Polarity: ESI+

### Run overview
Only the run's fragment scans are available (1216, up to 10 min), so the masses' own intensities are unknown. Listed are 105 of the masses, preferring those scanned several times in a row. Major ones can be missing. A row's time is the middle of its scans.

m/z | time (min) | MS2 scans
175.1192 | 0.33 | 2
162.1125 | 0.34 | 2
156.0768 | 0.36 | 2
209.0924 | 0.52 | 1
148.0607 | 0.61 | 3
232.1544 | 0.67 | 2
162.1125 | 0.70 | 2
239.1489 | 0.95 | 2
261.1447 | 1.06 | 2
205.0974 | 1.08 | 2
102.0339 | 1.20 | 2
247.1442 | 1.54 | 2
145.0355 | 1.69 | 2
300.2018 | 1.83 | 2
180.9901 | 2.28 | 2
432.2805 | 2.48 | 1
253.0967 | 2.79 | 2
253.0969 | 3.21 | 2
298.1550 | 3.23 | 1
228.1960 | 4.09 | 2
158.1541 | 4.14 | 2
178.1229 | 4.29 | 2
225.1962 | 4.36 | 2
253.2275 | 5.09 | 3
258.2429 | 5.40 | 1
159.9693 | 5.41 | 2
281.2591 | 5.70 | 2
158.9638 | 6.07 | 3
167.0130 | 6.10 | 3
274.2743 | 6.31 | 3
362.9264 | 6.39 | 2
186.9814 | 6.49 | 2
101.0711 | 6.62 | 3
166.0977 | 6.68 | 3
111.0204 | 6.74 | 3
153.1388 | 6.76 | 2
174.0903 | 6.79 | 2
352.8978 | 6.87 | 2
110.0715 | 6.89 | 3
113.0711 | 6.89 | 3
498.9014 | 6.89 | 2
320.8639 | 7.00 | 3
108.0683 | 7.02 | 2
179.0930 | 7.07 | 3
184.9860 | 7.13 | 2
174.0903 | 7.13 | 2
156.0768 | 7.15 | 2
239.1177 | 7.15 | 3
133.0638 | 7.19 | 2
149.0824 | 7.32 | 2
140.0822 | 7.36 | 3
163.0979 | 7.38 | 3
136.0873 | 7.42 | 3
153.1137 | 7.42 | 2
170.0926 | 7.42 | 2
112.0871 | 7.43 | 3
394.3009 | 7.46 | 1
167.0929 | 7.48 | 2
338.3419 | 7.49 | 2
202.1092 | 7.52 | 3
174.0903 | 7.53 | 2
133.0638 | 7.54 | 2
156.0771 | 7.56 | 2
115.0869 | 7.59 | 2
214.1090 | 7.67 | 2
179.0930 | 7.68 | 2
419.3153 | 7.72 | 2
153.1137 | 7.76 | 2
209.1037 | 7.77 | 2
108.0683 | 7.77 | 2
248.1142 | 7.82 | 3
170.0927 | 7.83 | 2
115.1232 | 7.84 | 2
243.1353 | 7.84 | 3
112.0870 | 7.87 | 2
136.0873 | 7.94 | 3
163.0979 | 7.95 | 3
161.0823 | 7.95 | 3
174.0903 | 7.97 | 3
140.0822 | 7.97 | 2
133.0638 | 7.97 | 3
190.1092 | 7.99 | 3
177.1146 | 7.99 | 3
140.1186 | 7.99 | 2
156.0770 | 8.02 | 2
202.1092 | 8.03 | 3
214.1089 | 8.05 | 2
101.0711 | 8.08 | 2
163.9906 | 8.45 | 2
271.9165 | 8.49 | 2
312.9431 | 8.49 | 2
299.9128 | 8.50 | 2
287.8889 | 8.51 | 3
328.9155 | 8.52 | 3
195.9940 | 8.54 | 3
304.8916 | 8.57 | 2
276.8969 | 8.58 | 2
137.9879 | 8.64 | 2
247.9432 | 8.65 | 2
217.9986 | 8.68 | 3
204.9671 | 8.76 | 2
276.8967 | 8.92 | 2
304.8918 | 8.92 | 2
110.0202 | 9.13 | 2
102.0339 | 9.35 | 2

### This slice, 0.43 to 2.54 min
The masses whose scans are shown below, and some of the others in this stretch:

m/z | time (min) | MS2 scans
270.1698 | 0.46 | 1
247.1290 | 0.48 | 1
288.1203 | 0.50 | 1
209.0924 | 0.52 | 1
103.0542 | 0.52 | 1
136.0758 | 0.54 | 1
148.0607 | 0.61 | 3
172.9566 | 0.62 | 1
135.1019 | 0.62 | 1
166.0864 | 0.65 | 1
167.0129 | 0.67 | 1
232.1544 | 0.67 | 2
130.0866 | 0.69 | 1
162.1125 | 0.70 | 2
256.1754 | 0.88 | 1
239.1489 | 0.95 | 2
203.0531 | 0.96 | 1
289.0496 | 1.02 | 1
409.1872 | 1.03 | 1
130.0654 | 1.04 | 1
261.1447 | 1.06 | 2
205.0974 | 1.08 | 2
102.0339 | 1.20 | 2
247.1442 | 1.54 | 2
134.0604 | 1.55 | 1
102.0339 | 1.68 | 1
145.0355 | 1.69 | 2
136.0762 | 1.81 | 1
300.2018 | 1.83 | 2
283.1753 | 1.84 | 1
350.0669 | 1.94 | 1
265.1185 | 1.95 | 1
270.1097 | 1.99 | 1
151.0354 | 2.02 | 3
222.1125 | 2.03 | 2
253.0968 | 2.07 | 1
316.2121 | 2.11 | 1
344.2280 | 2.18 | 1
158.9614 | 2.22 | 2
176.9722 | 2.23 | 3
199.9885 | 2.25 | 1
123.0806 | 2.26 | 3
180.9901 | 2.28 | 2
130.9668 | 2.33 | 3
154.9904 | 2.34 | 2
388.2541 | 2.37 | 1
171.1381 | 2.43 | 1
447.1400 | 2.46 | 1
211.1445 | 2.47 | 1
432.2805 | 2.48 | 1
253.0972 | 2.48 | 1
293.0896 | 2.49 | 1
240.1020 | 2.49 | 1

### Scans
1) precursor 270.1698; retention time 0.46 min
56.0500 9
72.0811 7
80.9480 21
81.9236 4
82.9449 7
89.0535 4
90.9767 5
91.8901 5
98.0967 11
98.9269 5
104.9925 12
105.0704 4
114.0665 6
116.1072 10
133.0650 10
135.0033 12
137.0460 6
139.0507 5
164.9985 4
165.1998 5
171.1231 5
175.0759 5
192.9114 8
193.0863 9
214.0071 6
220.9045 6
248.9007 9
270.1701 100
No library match. Formula: undetermined. Fragments with one fitting formula: 116.1072 C6H14NO+, 105.0704 C8H9+, 98.0967 C6H12N+, 72.0811 C4H10N+, 56.0500 C3H6N+.

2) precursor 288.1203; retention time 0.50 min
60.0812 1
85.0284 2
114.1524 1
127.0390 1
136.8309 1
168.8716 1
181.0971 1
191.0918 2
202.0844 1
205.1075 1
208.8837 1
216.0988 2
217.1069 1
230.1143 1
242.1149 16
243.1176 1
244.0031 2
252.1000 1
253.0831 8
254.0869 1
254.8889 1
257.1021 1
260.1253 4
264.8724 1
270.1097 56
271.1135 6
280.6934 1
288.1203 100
Best ion formula, uncertain: C14H19NNaO4+. This scan alone may not settle the call.
Fragment ions:
  288.1203 C14H19NNaO4+ precursor
  270.1097 C14H17NNaO3+ (H2O lost)
  260.1253 C13H19NNaO3+ (CO lost)
  242.1149 C13H17NNaO2+ (CH2O2 lost)

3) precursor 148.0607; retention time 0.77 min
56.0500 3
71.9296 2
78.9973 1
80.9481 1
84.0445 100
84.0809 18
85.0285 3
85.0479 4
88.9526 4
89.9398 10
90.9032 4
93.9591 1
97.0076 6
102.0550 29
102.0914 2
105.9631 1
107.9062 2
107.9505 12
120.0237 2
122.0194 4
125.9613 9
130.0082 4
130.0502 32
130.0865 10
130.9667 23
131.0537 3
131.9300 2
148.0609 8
Likely glutamic acid, NC(CCC(=O)O)C(=O)O (C5H9NO4, [M+H]+). Class: Carboxylic acids and derivatives. This scan alone may not settle the call.
Chance of each structure for C5H9NO4 [M+H]+:
  glutamic acid, NC(CCC(=O)O)C(=O)O 0.89
  other 0.11
Fragment ions:
  148.0609 C5H10NO4+ precursor
  130.0502 C5H8NO3+ (H2O lost)
  102.0550 C4H8NO2+ (CH2O2 lost)
  84.0445 C4H6NO+ (CH2O2 + H2O lost)

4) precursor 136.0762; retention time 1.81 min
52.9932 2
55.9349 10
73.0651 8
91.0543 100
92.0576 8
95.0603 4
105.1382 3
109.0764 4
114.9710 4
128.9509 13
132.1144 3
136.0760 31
The ion is C8H10NO+. Class: Benzene and substituted derivatives.
Fragment ions:
  136.0760 C8H10NO+ precursor
  91.0543 C7H7+ (CH3NO lost)

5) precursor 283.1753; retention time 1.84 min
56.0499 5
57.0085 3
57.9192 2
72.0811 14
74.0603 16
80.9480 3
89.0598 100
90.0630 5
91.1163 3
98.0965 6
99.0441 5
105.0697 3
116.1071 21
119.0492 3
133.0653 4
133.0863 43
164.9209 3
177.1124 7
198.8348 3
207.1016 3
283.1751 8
Likely Hexaethylene glycol, OCCOCCOCCOCCOCCOCCO (C12H26O7, [M+H]+). Class: Organooxygen compounds. This scan alone may not settle the call.
Chance of each structure for C12H26O7 [M+H]+:
  Hexaethylene glycol, OCCOCCOCCOCCOCCOCCO 0.87
  other 0.13
Fragment ions:
  283.1751 C12H27O7+ precursor
  177.1124 C8H17O4+ (piece *CCOCCOCCOCCO)
  133.0863 C6H13O3+ (piece *CCOCCOCCO)
  99.0441 C5H7O2+
  89.0598 C4H9O2+ (piece *CCOCCO)

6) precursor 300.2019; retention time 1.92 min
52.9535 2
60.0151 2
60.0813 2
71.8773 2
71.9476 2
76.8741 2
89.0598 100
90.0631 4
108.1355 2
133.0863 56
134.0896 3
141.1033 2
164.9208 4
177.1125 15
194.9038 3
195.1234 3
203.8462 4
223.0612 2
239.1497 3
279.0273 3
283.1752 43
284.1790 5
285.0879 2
Elutes with scan 5, and the two masses fit one molecule, C12H26O7, as [M+H]+ there and [M+NH4]+ here. [M+NH4]+ of C12H26O7: Hexaethylene glycol, OCCOCCOCCOCCOCCOCCO. Class: Organooxygen compounds.
Chance of each structure for C12H26O7 [M+NH4]+:
  Hexaethylene glycol, OCCOCCOCCOCCOCCOCCO 0.92
  other 0.08
Fragment ions:
  283.1752 C12H27O7+ (NH3 lost)
  133.0863 C6H13O3+ (piece *CCOCCOCCO)
  89.0598 C4H9O2+ (piece *CCOCCO)

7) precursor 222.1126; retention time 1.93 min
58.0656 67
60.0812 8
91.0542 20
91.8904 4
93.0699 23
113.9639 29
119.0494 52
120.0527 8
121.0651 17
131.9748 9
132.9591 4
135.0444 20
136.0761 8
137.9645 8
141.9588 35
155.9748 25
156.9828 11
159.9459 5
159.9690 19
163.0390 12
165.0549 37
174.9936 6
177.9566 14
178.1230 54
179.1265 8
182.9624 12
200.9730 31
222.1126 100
The ion is C12H16NO3+.
Fragment ions:
  222.1126 C12H16NO3+ precursor
  178.1230 C11H16NO+ (CO2 lost)
  165.0549 C9H9O3+ (C3H7N lost)
  163.0390 C9H7O3+ (C3H9N lost)
  136.0761 C8H10NO+ (C4H6O2 lost)
  135.0444 C8H7O2+ (C4H9NO lost)
  121.0651 C8H9O+
  119.0494 C8H7O+
  93.0699 C7H9+
  91.0542 C7H7+
  60.0812 C3H10N+
  58.0656 C3H8N+

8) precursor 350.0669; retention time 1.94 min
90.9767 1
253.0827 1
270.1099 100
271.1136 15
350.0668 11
Best ion formula, uncertain: C12H12N7O4S+. This scan alone may not settle the call.
Chance of each structure for C12H11N7O4S [M+H]+:
  Hydroxytriamterene sulfate, Nc1nc(N)c2nc(-c3ccc(OS(=O)(=O)O)cc3)c(N)nc2n1 0.25
  Nc1nc(N)c2nc(-c3cccc(OS(=O)(=O)O)c3)c(N)nc2n1 (in silico) 0.04
  other 0.71
Fragment ions:
  350.0668 C12H12N7O4S+ precursor
  270.1099 C12H12N7O+ (SO3 lost)

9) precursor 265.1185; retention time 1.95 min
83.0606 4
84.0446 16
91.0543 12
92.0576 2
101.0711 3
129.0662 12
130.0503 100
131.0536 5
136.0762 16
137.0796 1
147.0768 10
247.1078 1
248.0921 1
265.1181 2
Neutral formula C13H16N2O4 ([M+H]+); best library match Phenylacetylglutamine, SMILES NC(=O)CCC(NC(=O)Cc1ccccc1)C(=O)O. (Organic acids and derivatives / Carboxylic acids and derivatives).
Fragment ions:
  265.1181 C13H17N2O4+ precursor
  248.0921 C13H14NO4+ (NH3 lost)
  247.1078 C13H15N2O3+ (H2O lost)
  147.0768 C5H11N2O3+ (piece *NC(CCC(N)=O)C(=O)O)
  136.0762 C8H10NO+ (piece *NC(=O)Cc1ccccc1)
  130.0503 C5H8NO3+ (piece *C(CCC(N)=O)C(=O)O)
  129.0662 C5H9N2O2+
  101.0711 C4H9N2O+
  91.0543 C7H7+ benzyl/tropylium
  84.0446 C4H6NO+
  83.0606 C4H7N2+

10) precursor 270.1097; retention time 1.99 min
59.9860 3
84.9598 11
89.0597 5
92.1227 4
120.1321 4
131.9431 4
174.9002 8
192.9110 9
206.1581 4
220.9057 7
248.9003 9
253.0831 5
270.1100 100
Best ion formula, uncertain: C14H17NNaO3+. This ion alone may not settle the call.

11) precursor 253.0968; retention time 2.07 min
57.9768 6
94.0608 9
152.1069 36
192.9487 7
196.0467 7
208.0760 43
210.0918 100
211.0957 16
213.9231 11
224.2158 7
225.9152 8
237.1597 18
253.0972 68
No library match. Formula: undetermined. Losses from the precursor: HNCO to 210.0918, CH3NO to 208.0760.

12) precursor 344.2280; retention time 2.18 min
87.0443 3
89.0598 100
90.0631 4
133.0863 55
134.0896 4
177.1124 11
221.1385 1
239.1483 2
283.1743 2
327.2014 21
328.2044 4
[M+NH4]+ of C14H30O8: heptaethylene glycol, OCCOCCOCCOCCOCCOCCOCCO. Class: Organooxygen compounds.
Chance of each structure for C14H30O8 [M+NH4]+:
  heptaethylene glycol, OCCOCCOCCOCCOCCOCCOCCO 0.96
  other 0.04
Fragment ions:
  327.2014 C14H31O8+ (NH3 lost)
  177.1124 C8H17O4+ (piece *CCOCCOCCOCCO)
  133.0863 C6H13O3+ (piece *CCOCCOCCO)
  89.0598 C4H9O2+ (piece *CCOCCO)

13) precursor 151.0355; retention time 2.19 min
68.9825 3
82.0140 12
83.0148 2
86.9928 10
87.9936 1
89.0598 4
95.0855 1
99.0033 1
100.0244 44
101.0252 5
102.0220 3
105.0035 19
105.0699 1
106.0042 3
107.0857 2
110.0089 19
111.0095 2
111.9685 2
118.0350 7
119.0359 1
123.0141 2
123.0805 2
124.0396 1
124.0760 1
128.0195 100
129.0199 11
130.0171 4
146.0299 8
Likely magnesium adduct ion: MgC5H7N2O2+.

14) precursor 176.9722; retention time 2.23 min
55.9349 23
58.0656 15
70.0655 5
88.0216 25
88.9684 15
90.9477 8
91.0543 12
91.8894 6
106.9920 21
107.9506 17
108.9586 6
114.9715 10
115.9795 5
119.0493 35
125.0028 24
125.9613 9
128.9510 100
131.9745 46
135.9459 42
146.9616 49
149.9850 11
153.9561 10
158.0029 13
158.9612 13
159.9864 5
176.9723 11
Likely inorganic or metal-containing ion.

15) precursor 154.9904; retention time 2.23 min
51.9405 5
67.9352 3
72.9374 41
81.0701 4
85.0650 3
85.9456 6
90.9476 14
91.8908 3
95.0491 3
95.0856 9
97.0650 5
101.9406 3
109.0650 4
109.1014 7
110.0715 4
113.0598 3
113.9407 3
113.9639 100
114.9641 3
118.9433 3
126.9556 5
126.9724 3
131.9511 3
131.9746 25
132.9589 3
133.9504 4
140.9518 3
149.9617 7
Likely inorganic or metal-containing ion.

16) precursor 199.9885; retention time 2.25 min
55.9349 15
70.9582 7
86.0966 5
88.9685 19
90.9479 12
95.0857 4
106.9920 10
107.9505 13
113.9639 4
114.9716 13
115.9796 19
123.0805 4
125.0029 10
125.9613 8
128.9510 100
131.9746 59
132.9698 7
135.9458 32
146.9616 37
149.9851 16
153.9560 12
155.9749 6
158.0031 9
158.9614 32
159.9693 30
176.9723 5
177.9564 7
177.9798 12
Likely inorganic or metal-containing ion.

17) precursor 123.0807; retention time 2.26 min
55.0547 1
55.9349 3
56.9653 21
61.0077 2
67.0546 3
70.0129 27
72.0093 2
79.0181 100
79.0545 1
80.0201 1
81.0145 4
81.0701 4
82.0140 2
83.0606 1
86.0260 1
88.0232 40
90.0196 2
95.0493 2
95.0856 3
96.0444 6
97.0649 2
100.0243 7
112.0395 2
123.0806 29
Likely formula C8H10O ([M+H]+, ion C8H11O+).
Fragment ions:
  123.0806 C8H11O+ precursor
  79.0181 C5H3O+ (C3H8 lost)

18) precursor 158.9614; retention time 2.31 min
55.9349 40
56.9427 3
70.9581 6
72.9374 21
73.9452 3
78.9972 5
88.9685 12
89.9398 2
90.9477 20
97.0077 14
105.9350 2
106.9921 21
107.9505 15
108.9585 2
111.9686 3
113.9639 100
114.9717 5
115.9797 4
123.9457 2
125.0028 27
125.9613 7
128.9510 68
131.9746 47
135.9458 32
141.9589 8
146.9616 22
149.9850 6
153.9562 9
Likely salt cluster ion.

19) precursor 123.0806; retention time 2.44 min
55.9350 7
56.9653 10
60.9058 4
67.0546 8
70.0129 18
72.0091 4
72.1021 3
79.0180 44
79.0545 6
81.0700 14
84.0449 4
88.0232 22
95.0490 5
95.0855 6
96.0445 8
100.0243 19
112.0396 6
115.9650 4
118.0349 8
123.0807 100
Likely formula C8H10O ([M+H]+, ion C8H11O+).

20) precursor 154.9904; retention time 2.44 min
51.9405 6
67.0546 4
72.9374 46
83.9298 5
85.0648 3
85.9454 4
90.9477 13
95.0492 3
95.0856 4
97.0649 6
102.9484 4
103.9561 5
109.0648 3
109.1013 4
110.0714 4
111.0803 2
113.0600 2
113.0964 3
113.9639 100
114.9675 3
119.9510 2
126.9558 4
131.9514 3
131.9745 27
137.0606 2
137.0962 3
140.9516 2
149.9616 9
Likely inorganic or metal-containing ion.

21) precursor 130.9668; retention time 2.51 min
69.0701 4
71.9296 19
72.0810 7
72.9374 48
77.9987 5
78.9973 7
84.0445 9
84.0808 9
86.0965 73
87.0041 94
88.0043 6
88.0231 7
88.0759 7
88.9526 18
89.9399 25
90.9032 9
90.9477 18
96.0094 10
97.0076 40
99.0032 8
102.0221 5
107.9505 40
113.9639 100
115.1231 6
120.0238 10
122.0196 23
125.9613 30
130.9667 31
Likely iron adduct ion: FeC2H5NO2+.

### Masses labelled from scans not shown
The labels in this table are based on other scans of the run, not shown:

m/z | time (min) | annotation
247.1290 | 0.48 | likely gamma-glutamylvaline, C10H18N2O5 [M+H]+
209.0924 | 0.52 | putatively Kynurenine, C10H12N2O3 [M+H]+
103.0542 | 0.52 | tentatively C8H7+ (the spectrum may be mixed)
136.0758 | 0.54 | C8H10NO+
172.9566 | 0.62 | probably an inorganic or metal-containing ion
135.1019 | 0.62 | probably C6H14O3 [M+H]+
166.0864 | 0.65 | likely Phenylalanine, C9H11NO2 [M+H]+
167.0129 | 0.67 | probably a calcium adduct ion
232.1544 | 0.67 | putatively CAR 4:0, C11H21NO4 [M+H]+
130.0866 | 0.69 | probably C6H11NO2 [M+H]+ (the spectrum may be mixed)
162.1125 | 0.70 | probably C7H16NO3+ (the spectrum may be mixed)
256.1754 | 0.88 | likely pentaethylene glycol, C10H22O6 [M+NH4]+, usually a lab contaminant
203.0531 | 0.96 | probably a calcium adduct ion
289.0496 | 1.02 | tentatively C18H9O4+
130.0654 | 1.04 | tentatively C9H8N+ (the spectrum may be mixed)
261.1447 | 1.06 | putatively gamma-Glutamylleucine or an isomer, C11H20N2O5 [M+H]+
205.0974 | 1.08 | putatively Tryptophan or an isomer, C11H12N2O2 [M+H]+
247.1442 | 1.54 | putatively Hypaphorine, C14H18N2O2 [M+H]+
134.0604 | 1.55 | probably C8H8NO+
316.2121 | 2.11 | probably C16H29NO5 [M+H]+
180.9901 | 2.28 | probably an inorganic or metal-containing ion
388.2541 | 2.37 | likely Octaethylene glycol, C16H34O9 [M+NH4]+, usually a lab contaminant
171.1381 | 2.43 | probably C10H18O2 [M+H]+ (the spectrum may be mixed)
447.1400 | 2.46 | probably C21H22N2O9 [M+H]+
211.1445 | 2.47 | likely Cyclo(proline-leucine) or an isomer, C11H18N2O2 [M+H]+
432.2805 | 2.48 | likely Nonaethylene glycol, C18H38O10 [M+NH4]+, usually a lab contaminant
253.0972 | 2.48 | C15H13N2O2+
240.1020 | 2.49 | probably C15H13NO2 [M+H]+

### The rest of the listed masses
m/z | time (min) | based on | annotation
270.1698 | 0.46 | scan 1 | unknown
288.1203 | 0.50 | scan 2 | tentatively C14H19NNaO4+
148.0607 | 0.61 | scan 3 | likely glutamic acid, C5H9NO4 [M+H]+
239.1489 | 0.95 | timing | probably [M+H]+ of the molecule that gives 256.1754 (likely pentaethylene glycol), usually a lab contaminant
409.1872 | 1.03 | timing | probably [2M+H]+ of the molecule that gives 205.0974 (putatively Tryptophan or an isomer)
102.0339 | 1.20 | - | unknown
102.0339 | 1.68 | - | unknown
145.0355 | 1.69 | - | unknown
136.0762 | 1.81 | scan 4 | C8H10NO+
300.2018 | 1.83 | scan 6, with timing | probably [M+NH4]+ of the molecule that gives 283.1753 (likely Hexaethylene glycol), usually a lab contaminant
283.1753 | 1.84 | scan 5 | likely Hexaethylene glycol, C12H26O7 [M+H]+, usually a lab contaminant
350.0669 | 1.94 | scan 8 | tentatively C12H12N7O4S+
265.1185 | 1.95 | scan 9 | putatively Phenylacetylglutamine, C13H16N2O4 [M+H]+
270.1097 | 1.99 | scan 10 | tentatively C14H17NNaO3+
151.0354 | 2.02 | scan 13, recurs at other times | probably a magnesium adduct ion (perhaps background, or a peak's tail)
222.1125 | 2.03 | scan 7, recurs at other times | C12H16NO3+ (perhaps background, or a peak's tail)
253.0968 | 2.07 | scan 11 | unknown
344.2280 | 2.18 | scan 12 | heptaethylene glycol, C14H30O8 [M+NH4]+, usually a lab contaminant
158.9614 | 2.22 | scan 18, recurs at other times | probably a salt cluster ion (perhaps background, or a peak's tail)
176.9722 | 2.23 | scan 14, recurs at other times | probably an inorganic or metal-containing ion (perhaps background, or a peak's tail)
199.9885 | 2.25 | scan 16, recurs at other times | probably an inorganic or metal-containing ion (perhaps background, or a peak's tail)
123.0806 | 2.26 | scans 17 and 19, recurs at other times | probably C8H10O [M+H]+ (perhaps background, or a peak's tail)
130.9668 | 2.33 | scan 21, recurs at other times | probably an iron adduct ion (perhaps background, or a peak's tail)
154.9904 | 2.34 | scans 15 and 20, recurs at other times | probably an inorganic or metal-containing ion (perhaps background, or a peak's tail)
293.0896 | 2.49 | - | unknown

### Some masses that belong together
- At 0.88 min, 2 masses probably come from one molecule, likely pentaethylene glycol (C10H22O6), usually a lab contaminant: 256.1754 [M+NH4]+ and 239.1489 [M+H]+.
- At 1.08 min, 2 masses probably come from one molecule, putatively Tryptophan or an isomer (C11H12N2O2): 205.0974 [M+H]+ and 409.1872 [2M+H]+.
- At 1.84 min, 2 masses probably come from one molecule, likely Hexaethylene glycol (C12H26O7), usually a lab contaminant: 283.1753 [M+H]+ and 300.2018 [M+NH4]+.